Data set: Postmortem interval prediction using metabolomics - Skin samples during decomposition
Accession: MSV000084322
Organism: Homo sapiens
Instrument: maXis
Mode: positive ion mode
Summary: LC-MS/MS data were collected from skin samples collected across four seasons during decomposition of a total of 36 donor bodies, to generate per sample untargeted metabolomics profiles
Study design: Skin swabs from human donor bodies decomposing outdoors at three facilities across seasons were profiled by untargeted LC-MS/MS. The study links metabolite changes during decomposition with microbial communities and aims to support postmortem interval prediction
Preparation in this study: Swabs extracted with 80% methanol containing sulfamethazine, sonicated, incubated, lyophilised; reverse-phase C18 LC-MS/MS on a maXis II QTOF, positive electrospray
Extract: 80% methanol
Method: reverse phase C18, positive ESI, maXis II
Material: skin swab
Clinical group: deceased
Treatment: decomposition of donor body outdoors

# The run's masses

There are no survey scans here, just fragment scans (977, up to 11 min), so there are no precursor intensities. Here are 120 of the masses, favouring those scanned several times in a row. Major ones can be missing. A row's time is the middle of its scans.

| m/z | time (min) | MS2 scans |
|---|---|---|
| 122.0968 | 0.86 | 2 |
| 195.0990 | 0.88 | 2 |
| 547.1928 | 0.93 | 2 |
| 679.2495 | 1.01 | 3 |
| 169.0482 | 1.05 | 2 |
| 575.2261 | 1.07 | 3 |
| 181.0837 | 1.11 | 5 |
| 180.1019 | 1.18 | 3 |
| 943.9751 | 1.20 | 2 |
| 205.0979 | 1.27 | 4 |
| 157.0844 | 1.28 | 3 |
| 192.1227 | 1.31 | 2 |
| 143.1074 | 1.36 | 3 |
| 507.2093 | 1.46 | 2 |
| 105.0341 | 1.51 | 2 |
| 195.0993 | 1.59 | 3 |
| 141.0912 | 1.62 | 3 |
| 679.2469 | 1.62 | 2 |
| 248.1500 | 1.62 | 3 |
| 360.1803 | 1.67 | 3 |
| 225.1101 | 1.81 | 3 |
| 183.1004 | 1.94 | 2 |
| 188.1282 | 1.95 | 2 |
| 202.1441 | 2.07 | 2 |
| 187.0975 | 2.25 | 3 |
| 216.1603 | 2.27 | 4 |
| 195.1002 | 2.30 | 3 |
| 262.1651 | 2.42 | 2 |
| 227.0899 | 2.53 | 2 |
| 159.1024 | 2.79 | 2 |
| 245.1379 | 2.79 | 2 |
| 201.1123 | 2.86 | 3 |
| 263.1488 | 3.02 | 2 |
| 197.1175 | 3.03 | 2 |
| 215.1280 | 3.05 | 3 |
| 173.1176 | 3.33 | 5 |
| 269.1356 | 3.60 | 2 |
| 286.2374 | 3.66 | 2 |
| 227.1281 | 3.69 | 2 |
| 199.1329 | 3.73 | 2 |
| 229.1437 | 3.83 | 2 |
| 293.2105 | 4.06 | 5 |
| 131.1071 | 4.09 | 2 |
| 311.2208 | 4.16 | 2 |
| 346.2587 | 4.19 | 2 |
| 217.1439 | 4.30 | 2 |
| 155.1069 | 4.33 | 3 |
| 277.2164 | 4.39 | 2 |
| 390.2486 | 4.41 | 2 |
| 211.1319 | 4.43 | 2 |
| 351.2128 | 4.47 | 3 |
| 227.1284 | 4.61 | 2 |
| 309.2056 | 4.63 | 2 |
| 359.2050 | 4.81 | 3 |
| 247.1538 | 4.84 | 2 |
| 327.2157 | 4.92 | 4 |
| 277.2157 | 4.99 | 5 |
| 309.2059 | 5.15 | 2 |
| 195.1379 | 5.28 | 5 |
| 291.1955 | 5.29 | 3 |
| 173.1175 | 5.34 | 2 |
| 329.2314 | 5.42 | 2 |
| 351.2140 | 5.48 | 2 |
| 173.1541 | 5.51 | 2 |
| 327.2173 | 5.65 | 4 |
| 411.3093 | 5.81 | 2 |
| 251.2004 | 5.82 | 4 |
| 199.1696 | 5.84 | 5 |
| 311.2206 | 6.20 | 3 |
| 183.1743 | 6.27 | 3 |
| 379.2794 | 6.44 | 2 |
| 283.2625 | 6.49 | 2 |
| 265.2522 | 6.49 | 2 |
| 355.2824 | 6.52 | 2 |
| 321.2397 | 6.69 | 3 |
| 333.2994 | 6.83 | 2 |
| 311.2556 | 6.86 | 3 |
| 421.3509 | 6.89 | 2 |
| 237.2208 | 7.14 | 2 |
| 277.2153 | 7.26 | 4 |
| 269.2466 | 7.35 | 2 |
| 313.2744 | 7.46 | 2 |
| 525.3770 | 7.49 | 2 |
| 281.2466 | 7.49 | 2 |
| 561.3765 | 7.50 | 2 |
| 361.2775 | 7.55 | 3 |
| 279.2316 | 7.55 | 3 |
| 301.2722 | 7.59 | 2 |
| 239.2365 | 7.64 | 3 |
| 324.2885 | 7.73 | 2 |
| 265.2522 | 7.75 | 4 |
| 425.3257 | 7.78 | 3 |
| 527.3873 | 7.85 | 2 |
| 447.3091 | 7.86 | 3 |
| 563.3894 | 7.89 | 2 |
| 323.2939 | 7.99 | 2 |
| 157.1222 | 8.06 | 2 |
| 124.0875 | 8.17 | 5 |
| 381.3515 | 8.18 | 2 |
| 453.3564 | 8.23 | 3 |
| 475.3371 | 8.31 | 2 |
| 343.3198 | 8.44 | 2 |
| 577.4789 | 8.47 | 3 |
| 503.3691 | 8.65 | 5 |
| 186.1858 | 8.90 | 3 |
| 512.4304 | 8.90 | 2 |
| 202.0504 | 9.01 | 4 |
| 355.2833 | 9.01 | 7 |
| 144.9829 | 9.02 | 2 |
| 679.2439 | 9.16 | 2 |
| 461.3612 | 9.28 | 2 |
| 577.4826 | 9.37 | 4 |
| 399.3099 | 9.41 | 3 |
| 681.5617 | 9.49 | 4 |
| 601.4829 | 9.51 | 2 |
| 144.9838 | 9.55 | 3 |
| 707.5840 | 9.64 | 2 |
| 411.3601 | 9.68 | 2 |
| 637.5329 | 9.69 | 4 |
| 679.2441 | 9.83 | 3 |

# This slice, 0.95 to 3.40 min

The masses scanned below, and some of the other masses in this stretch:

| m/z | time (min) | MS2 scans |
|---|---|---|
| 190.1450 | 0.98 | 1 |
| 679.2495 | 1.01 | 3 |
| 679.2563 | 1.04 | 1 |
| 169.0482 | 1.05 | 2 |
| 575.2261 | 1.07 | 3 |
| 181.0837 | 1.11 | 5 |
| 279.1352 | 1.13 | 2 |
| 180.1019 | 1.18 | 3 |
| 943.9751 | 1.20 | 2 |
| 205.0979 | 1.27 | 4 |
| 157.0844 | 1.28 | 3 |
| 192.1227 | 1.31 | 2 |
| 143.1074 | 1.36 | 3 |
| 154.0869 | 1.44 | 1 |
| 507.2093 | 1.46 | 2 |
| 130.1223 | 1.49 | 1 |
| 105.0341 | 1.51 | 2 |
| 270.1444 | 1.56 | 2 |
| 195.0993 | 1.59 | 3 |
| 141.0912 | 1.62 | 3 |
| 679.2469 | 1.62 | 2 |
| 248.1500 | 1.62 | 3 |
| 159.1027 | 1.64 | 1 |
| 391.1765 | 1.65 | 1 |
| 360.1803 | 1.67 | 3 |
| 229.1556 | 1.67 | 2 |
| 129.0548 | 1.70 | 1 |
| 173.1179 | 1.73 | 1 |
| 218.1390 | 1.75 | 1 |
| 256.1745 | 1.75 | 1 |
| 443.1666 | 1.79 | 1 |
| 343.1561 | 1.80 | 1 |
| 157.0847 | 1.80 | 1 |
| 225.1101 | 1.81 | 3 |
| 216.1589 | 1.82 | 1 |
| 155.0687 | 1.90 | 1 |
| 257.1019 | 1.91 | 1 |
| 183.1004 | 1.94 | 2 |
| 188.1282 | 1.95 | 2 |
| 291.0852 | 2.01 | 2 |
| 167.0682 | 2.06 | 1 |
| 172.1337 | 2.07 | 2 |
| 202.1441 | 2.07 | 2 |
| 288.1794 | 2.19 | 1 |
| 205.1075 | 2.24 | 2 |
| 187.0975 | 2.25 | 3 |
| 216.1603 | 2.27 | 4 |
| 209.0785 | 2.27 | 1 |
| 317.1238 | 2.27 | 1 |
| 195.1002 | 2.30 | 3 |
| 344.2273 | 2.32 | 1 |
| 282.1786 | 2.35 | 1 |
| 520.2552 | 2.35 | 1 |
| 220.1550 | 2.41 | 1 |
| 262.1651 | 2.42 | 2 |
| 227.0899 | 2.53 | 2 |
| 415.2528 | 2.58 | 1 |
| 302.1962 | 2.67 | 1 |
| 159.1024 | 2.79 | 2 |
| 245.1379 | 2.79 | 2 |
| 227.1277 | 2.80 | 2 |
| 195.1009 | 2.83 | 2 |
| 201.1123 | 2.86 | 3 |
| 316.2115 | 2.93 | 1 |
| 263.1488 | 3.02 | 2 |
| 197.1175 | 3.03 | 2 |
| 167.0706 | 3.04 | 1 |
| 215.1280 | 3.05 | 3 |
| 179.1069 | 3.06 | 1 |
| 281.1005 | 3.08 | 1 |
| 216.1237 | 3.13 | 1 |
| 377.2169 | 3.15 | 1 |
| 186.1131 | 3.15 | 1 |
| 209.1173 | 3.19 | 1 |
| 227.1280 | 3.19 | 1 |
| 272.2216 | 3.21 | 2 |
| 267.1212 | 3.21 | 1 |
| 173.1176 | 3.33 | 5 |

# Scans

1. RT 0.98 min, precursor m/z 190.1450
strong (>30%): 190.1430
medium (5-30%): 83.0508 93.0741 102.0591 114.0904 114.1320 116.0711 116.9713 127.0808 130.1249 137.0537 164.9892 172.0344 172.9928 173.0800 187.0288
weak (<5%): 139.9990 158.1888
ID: Mass differences fit C2H4O2 to 130.1249. By mass alone: 116.0711 C5H10NO2+.

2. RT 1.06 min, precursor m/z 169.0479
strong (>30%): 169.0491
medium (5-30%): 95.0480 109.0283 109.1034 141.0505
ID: Ion C8H9O4+, likely [M+H]+ of C8H8O4; structure open.
Assigned peaks:
- 169.0491 = precursor
- 109.0283 = C6H5O2+ (loss of C2H4O2)
- 95.0480 = C6H7O+ (loss of C2H2O3)
Structure candidates for C8H8O4 [M+H]+, most likely first:
- 26% 2,6-Dimethoxyquinone, COC1=CC(=O)C=C(OC)C1=O
- 8% 5-methoxy-3-methylcyclohex-5-ene-1,2,4-trione, COC1=CC(=O)C(=O)C(C)C1=O
- 66% not listed

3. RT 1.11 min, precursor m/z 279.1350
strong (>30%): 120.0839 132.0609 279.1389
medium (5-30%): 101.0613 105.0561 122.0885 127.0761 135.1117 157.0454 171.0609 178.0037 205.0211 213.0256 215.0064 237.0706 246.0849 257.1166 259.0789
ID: By mass alone: 135.1117 C5H15N2O2+, 101.0613 C5H9O2+.

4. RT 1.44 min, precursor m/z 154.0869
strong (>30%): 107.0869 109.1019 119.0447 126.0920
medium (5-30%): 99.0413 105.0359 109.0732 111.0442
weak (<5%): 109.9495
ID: Mass differences fit CO to 126.0920. By mass alone: 107.0869 C8H11+.

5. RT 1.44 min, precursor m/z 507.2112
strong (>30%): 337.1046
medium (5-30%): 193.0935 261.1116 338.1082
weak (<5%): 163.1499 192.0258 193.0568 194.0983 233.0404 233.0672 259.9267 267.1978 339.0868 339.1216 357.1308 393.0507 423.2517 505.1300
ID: Ranked ion formulas (unconfirmed): C28H31N2O7+ 0.08.

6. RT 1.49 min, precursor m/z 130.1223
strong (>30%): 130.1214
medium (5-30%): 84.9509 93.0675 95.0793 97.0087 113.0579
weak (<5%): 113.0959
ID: Best ion formula, uncertain: C7H16NO+.

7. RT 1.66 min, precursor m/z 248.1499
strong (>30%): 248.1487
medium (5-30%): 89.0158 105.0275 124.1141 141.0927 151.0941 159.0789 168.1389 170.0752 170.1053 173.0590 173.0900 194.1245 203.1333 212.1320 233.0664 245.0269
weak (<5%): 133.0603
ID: Best ion formula, uncertain: C11H22NO5+. A better scan would help confirm this.

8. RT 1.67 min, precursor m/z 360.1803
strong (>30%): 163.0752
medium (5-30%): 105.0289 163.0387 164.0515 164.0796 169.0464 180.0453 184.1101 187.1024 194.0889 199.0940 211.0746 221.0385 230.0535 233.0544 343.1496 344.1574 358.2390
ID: Best ion formula, uncertain: C20H26NO5+.
Assigned peaks:
- 211.0746 = C14H11O2+ (loss of C6H15NO3)
- 163.0752 = C10H11O2+ (loss of C10H15NO3)
- 163.0387 = C9H7O3+ (loss of C11H19NO2)

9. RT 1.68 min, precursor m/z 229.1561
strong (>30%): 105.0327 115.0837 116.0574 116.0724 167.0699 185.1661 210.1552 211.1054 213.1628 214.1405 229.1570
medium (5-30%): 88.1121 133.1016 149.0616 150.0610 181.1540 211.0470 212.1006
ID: Best ion formula, uncertain: C11H21N2O3+. A better scan would help confirm this.

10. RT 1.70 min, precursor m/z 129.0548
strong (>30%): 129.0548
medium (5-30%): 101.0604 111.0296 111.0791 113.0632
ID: The ion is C6H9O3+. A better scan would help confirm this.

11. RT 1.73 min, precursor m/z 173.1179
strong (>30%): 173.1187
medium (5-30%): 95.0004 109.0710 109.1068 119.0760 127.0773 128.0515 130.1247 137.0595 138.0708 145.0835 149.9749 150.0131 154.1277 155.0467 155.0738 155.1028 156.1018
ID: Best ion formula, uncertain: C9H17O3+. This ion alone may not settle the call. Some main peaks are unassigned, so the spectrum may be mixed.

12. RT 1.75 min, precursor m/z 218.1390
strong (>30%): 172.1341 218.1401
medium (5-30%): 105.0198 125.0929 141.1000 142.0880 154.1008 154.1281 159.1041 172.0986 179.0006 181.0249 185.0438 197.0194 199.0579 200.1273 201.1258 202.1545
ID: The ion is C10H20NO4+.

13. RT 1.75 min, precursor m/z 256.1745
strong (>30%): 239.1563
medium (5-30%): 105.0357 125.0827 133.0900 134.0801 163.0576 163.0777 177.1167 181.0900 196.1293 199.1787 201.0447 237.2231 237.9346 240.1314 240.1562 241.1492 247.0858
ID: The ion is C10H26NO6+. A better scan would help confirm this. Some main peaks are unassigned, so the spectrum may be mixed.

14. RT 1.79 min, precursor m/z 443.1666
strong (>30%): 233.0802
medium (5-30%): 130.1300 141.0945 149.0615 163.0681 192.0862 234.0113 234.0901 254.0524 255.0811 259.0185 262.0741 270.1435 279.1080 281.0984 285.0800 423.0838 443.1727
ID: The ion is C22H28NaO8+. A better scan would help confirm this.
Assigned peaks:
- 443.1727 = precursor
- 281.0984 = C12H18NaO6+ (loss of C10H10O2)
- 255.0811 = C19H11O+
- 149.0615 = C9H9O2+

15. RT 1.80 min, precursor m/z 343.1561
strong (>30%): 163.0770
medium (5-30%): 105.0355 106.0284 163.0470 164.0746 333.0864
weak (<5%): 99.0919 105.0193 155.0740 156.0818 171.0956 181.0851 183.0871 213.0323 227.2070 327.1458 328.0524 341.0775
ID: Tentatively Di(propylene glycol) dibenzoate, CC(COCC(C)OC(=O)c1ccccc1)OC(=O)c1ccccc1 (C20H22O5, [M+H]+). A better scan would help confirm this.
Assigned peaks:
- 163.0770 = C10H11O2+ (loss of C10H12O3)
Structure candidates for C20H22O5 [M+H]+, most likely first:
- 56% Di(propylene glycol) dibenzoate, CC(COCC(C)OC(=O)c1ccccc1)OC(=O)c1ccccc1
- 10% 2-(2-benzoyloxypropoxy)propyl benzoate, CC(COC(=O)c1ccccc1)OCC(C)OC(=O)c1ccccc1
- 9% 3-(3-benzoyloxypropoxy)propyl benzoate, O=C(OCCCOCCCOC(=O)c1ccccc1)c1ccccc1
- 8% 2-(1-benzoyloxypropan-2-yloxy)propyl benzoate, CC(COC(=O)c1ccccc1)OC(C)COC(=O)c1ccccc1
- 17% not listed

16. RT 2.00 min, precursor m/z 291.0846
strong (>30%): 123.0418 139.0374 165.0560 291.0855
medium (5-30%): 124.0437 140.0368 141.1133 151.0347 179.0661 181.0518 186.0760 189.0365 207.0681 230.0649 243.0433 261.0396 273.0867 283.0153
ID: The ion is C15H15O6+.
Assigned peaks:
- 291.0855 = precursor
- 261.0396 = C13H9O6+ (loss of C2H6)
- 165.0560 = C9H9O3+ (loss of C6H6O3)
- 139.0374 = C7H7O3+ (loss of C8H8O3)
Structure candidates for C15H14O6 [M+H]+, most likely first:
- 24% epicatechin, Oc1cc(O)c2c(c1)OC(c1ccc(O)c(O)c1)C(O)C2
- 6% 3`,4,4`,5,7-Pentahydroxyflavan, Oc1cc(O)c2c(c1)OC(c1ccc(O)c(O)c1)CC2O
- 70% not listed

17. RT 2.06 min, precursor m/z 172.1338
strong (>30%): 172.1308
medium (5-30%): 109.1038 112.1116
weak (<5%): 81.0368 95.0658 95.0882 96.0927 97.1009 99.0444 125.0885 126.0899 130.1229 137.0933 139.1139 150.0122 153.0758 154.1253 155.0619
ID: Mass differences fit C2H2O to 130.1229. By mass alone: 112.1116 C7H14N+, 97.1009 C7H13+.

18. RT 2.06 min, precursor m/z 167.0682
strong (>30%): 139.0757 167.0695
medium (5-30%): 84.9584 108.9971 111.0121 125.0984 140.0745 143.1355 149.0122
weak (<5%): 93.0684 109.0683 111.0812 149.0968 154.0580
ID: Best ion formula, uncertain: C9H11O3+. A better scan would help confirm this.
Assigned peaks:
- 167.0695 = precursor
- 139.0757 = C8H11O2+ (loss of CO)
- 93.0684 = C7H9+ (loss of C2H2O3)

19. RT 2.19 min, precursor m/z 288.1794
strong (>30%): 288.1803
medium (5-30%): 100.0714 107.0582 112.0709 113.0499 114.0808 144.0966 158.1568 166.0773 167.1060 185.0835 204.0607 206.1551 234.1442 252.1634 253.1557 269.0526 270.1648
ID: The ion is C14H26NO5+. A better scan would help confirm this.

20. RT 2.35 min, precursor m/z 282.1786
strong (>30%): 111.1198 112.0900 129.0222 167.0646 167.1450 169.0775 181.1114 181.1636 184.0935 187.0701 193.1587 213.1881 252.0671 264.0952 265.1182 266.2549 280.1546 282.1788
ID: Best ion formula, uncertain: C14H24N3O3+. A better scan would help confirm this. Some main peaks are unassigned, so the spectrum may be mixed.

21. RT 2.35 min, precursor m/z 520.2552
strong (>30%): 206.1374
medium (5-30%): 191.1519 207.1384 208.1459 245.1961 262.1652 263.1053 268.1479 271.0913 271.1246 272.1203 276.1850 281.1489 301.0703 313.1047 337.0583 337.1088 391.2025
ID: Ranked ion formulas (unconfirmed): C28H39KN3O4+ 0.62. If right, neutral C28H39N3O4, [M+K]+. Under C28H39KN3O4+: fragment formulas: 337.0583 C16H14KN2O4+, 276.1850 C14H27KN3+, 272.1203 C18H14N3+, 271.1246 C19H15N2+, 271.0913 C18H16K+, 268.1479 C16H23KN+, 206.1374 C9H20NO4+.

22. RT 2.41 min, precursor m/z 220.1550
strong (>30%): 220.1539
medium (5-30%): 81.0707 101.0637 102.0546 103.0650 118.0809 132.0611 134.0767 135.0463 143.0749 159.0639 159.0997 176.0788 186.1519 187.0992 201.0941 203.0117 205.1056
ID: Best ion formula, uncertain: C10H22NO4+. A better scan would help confirm this.

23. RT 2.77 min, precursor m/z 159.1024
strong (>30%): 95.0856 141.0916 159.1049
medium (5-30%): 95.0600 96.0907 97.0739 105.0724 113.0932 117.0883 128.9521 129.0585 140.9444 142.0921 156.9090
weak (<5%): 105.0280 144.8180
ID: Mass differences fit H2O to 141.0916, CH2O2 + H2O to 95.0856. Ranked ion formulas (unconfirmed): C8H15O3+ 0.59. If right, neutral C8H14O3, [M+H]+. Under C8H15O3+: assigned ions: 141.0916 C8H13O2+, 95.0856 C7H11+.

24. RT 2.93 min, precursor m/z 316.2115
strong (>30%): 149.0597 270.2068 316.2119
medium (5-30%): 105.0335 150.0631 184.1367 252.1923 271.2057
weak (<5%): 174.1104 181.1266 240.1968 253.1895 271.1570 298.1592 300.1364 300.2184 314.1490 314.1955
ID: Best ion formula, uncertain: C16H30NO5+.
Assigned peaks:
- 316.2119 = precursor
- 270.2068 = C15H28NO3+ (loss of CH2O2)
- 149.0597 = C9H9O2+
- 105.0335 = C7H5O+

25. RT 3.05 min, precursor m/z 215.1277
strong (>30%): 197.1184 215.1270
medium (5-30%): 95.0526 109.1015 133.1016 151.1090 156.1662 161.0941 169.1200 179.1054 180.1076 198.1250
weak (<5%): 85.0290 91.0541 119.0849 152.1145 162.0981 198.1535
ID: Ion C11H19O4+, likely [M+H]+ of C11H18O4; structure open.
Assigned peaks:
- 215.1270 = precursor
- 197.1184 = C11H17O3+ (loss of H2O)
- 179.1054 = C11H15O2+ (loss of 2 H2O)
- 133.1016 = C10H13+
- 119.0849 = C9H11+
- 109.1015 = C8H13+ (loss of C3H6O4)
- 91.0541 = C7H7+
- 85.0290 = C4H5O2+ (loss of C7H14O2)

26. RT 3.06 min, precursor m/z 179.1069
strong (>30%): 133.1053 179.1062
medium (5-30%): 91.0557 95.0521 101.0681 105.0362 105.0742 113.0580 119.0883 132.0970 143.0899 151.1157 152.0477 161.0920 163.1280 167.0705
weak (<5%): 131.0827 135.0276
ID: Comes out with scan 25, and together they fit one molecule, C11H18O4, as [M+H]+ there and [M+H-2H2O]+ here. That would make the ion C11H15O2+.

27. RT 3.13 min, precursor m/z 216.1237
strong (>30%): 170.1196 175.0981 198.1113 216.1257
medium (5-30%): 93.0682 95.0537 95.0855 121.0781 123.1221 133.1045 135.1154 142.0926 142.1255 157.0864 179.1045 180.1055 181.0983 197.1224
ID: Best ion formula, uncertain: C10H18NO4+.

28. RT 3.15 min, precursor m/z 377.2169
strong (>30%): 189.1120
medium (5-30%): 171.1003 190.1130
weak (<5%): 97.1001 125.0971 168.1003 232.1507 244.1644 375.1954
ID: The ion is C18H33O8+. Likely class: Fatty Acyls.
Assigned peaks:
- 189.1120 = C9H17O4+ (loss of C9H16O4)
- 171.1003 = C9H15O3+

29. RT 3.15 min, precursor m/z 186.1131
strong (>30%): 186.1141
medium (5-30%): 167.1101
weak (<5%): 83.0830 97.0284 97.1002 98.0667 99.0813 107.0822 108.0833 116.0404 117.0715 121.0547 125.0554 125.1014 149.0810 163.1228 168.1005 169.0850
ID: Best ion formula, uncertain: C9H16NO3+. A better scan would help confirm this.

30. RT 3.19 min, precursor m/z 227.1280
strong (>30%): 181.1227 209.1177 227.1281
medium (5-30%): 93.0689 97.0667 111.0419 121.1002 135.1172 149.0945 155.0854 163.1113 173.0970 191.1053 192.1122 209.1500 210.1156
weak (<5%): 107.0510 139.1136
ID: Ion C12H19O4+, likely [M+H]+ of C12H18O4; structure open.
Assigned peaks:
- 227.1281 = precursor
- 209.1177 = C12H17O3+ (loss of H2O)
- 191.1053 = C12H15O2+ (loss of 2 H2O)
- 181.1227 = C11H17O2+ (loss of CH2O2)
- 173.0970 = C12H13O+ (loss of 3 H2O)
- 163.1113 = C11H15O+ (loss of CH2O2 + H2O)
- 155.0854 = C12H11+
- 149.0945 = C10H13O+ (loss of C2H6O3)
- 139.1136 = C9H15O+ (loss of C3H4O3)
- 135.1172 = C10H15+ (loss of C2H4O4)
- 121.1002 = C9H13+ (loss of C3H6O4)
- 107.0510 = C7H7O+ (loss of C5H12O3)
- 93.0689 = C7H9+ (loss of C5H10O4)

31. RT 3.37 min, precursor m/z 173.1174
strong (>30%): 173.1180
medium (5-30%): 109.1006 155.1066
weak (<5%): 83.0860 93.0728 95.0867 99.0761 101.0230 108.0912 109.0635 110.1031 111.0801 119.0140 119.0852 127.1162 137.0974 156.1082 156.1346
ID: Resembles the [M+H]+ spectrum of gamma-Decalactone (CCCCCCC1CCC(=O)O1, m/z 171.1380); the precursor differs by +O -CH2. So [M+H]+ of C9H16O3. Treat the relationship as a lead only.
Assigned peaks:
- 173.1180 = precursor
- 155.1066 = C9H15O2+ (loss of H2O)
- 137.0974 = C9H13O+ (loss of 2 H2O)
- 119.0852 = C9H11+ (loss of 3 H2O)
- 111.0801 = C7H11O+ (loss of C2H6O2)
- 109.1006 = C8H13+ (loss of CH2O2 + H2O)
- 109.0635 = C7H9O+
- 95.0867 = C7H11+ (loss of C2H6O3)
- 83.0860 = C6H11+ (loss of C3H6O3)

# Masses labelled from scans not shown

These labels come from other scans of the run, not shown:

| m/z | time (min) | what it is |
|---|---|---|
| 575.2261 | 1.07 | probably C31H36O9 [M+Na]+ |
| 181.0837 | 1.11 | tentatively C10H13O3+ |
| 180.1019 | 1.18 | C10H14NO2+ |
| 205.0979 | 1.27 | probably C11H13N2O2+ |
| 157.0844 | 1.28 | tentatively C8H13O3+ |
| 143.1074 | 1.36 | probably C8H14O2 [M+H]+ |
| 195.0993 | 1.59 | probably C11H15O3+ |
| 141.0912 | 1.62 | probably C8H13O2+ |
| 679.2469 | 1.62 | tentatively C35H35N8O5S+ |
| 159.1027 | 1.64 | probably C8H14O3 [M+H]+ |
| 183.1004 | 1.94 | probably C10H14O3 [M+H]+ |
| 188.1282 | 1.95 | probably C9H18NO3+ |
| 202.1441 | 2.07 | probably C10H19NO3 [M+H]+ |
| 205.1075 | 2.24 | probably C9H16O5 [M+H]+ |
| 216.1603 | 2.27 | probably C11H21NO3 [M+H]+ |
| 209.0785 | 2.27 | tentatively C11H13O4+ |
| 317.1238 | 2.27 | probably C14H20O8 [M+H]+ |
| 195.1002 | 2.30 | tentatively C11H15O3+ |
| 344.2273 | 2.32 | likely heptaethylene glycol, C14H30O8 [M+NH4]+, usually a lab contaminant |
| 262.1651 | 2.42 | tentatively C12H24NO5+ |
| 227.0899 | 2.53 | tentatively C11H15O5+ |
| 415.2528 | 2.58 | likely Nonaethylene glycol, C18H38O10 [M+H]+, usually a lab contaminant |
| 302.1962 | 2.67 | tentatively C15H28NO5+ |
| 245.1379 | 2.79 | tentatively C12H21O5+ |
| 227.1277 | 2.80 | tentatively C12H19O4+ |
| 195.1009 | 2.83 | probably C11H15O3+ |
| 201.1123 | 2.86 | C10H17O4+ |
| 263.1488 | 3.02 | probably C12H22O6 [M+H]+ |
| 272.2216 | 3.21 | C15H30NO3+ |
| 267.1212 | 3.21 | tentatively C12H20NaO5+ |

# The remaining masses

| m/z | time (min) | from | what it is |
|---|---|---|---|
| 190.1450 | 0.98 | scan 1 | unknown |
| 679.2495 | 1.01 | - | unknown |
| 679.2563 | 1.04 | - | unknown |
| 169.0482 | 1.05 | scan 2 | probably C8H8O4 [M+H]+ |
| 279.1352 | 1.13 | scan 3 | unknown |
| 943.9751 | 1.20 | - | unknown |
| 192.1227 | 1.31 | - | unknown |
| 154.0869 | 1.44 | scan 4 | unknown |
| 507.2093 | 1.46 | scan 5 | unknown |
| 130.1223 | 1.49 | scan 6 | tentatively C7H16NO+ |
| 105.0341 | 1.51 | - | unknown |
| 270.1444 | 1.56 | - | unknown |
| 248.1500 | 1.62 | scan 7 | tentatively C11H22NO5+ |
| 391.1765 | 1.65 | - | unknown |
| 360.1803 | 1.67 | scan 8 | tentatively C20H26NO5+ |
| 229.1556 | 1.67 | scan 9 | tentatively C11H21N2O3+ |
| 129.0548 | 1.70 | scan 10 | probably C6H9O3+ |
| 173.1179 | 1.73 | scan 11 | tentatively C9H17O3+ (the spectrum may be mixed) |
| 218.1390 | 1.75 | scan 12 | probably C10H20NO4+ |
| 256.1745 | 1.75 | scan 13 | probably C10H26NO6+ (the spectrum may be mixed) |
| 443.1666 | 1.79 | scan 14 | probably C22H28NaO8+ |
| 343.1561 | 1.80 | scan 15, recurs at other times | tentatively Di(propylene glycol) dibenzoate, C20H22O5 [M+H]+, usually a lab contaminant (perhaps background, or a peak's tail) |
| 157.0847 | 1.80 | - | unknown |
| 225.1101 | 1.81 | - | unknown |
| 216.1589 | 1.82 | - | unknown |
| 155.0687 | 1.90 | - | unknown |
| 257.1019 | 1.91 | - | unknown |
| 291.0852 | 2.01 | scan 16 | C15H15O6+ |
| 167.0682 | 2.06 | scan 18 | tentatively C9H11O3+ |
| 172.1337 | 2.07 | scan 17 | unknown |
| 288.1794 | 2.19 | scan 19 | probably C14H26NO5+ |
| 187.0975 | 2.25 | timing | probably [M+H-H2O]+ of the molecule that gives 205.1075 (C9H16O5) |
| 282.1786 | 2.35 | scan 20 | tentatively C14H24N3O3+ (the spectrum may be mixed) |
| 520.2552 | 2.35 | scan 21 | unknown |
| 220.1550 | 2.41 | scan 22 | tentatively C10H22NO4+ |
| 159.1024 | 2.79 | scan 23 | unknown |
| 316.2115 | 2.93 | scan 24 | tentatively C16H30NO5+ |
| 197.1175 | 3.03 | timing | probably [M+H-H2O]+ of the molecule that gives 215.1280 (C11H18O4) |
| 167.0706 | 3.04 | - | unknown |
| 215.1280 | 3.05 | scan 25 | probably C11H18O4 [M+H]+ |
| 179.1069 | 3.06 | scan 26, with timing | probably [M+H-2H2O]+ of the molecule that gives 215.1280 (C11H18O4) |
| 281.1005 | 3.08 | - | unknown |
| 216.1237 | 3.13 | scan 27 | tentatively C10H18NO4+ |
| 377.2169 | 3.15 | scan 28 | C18H33O8+ |
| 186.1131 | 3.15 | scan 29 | tentatively C9H16NO3+ |
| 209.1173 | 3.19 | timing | probably [M+H-H2O]+ of the molecule that gives 227.1280 (C12H18O4) |
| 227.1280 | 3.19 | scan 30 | probably C12H18O4 [M+H]+ |
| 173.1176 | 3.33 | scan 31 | probably C9H16O3 [M+H]+ |

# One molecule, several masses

- At 2.24 min, 2 masses probably come from one molecule, C9H16O5: 205.1075 [M+H]+ and 187.0975 [M+H-H2O]+.
- At 3.05 min, 3 masses probably come from one molecule, C11H18O4: 215.1280 [M+H]+, 197.1175 [M+H-H2O]+ and 179.1069 [M+H-2H2O]+.
- At 3.19 min, 2 masses probably come from one molecule, C12H18O4: 227.1280 [M+H]+ and 209.1173 [M+H-H2O]+.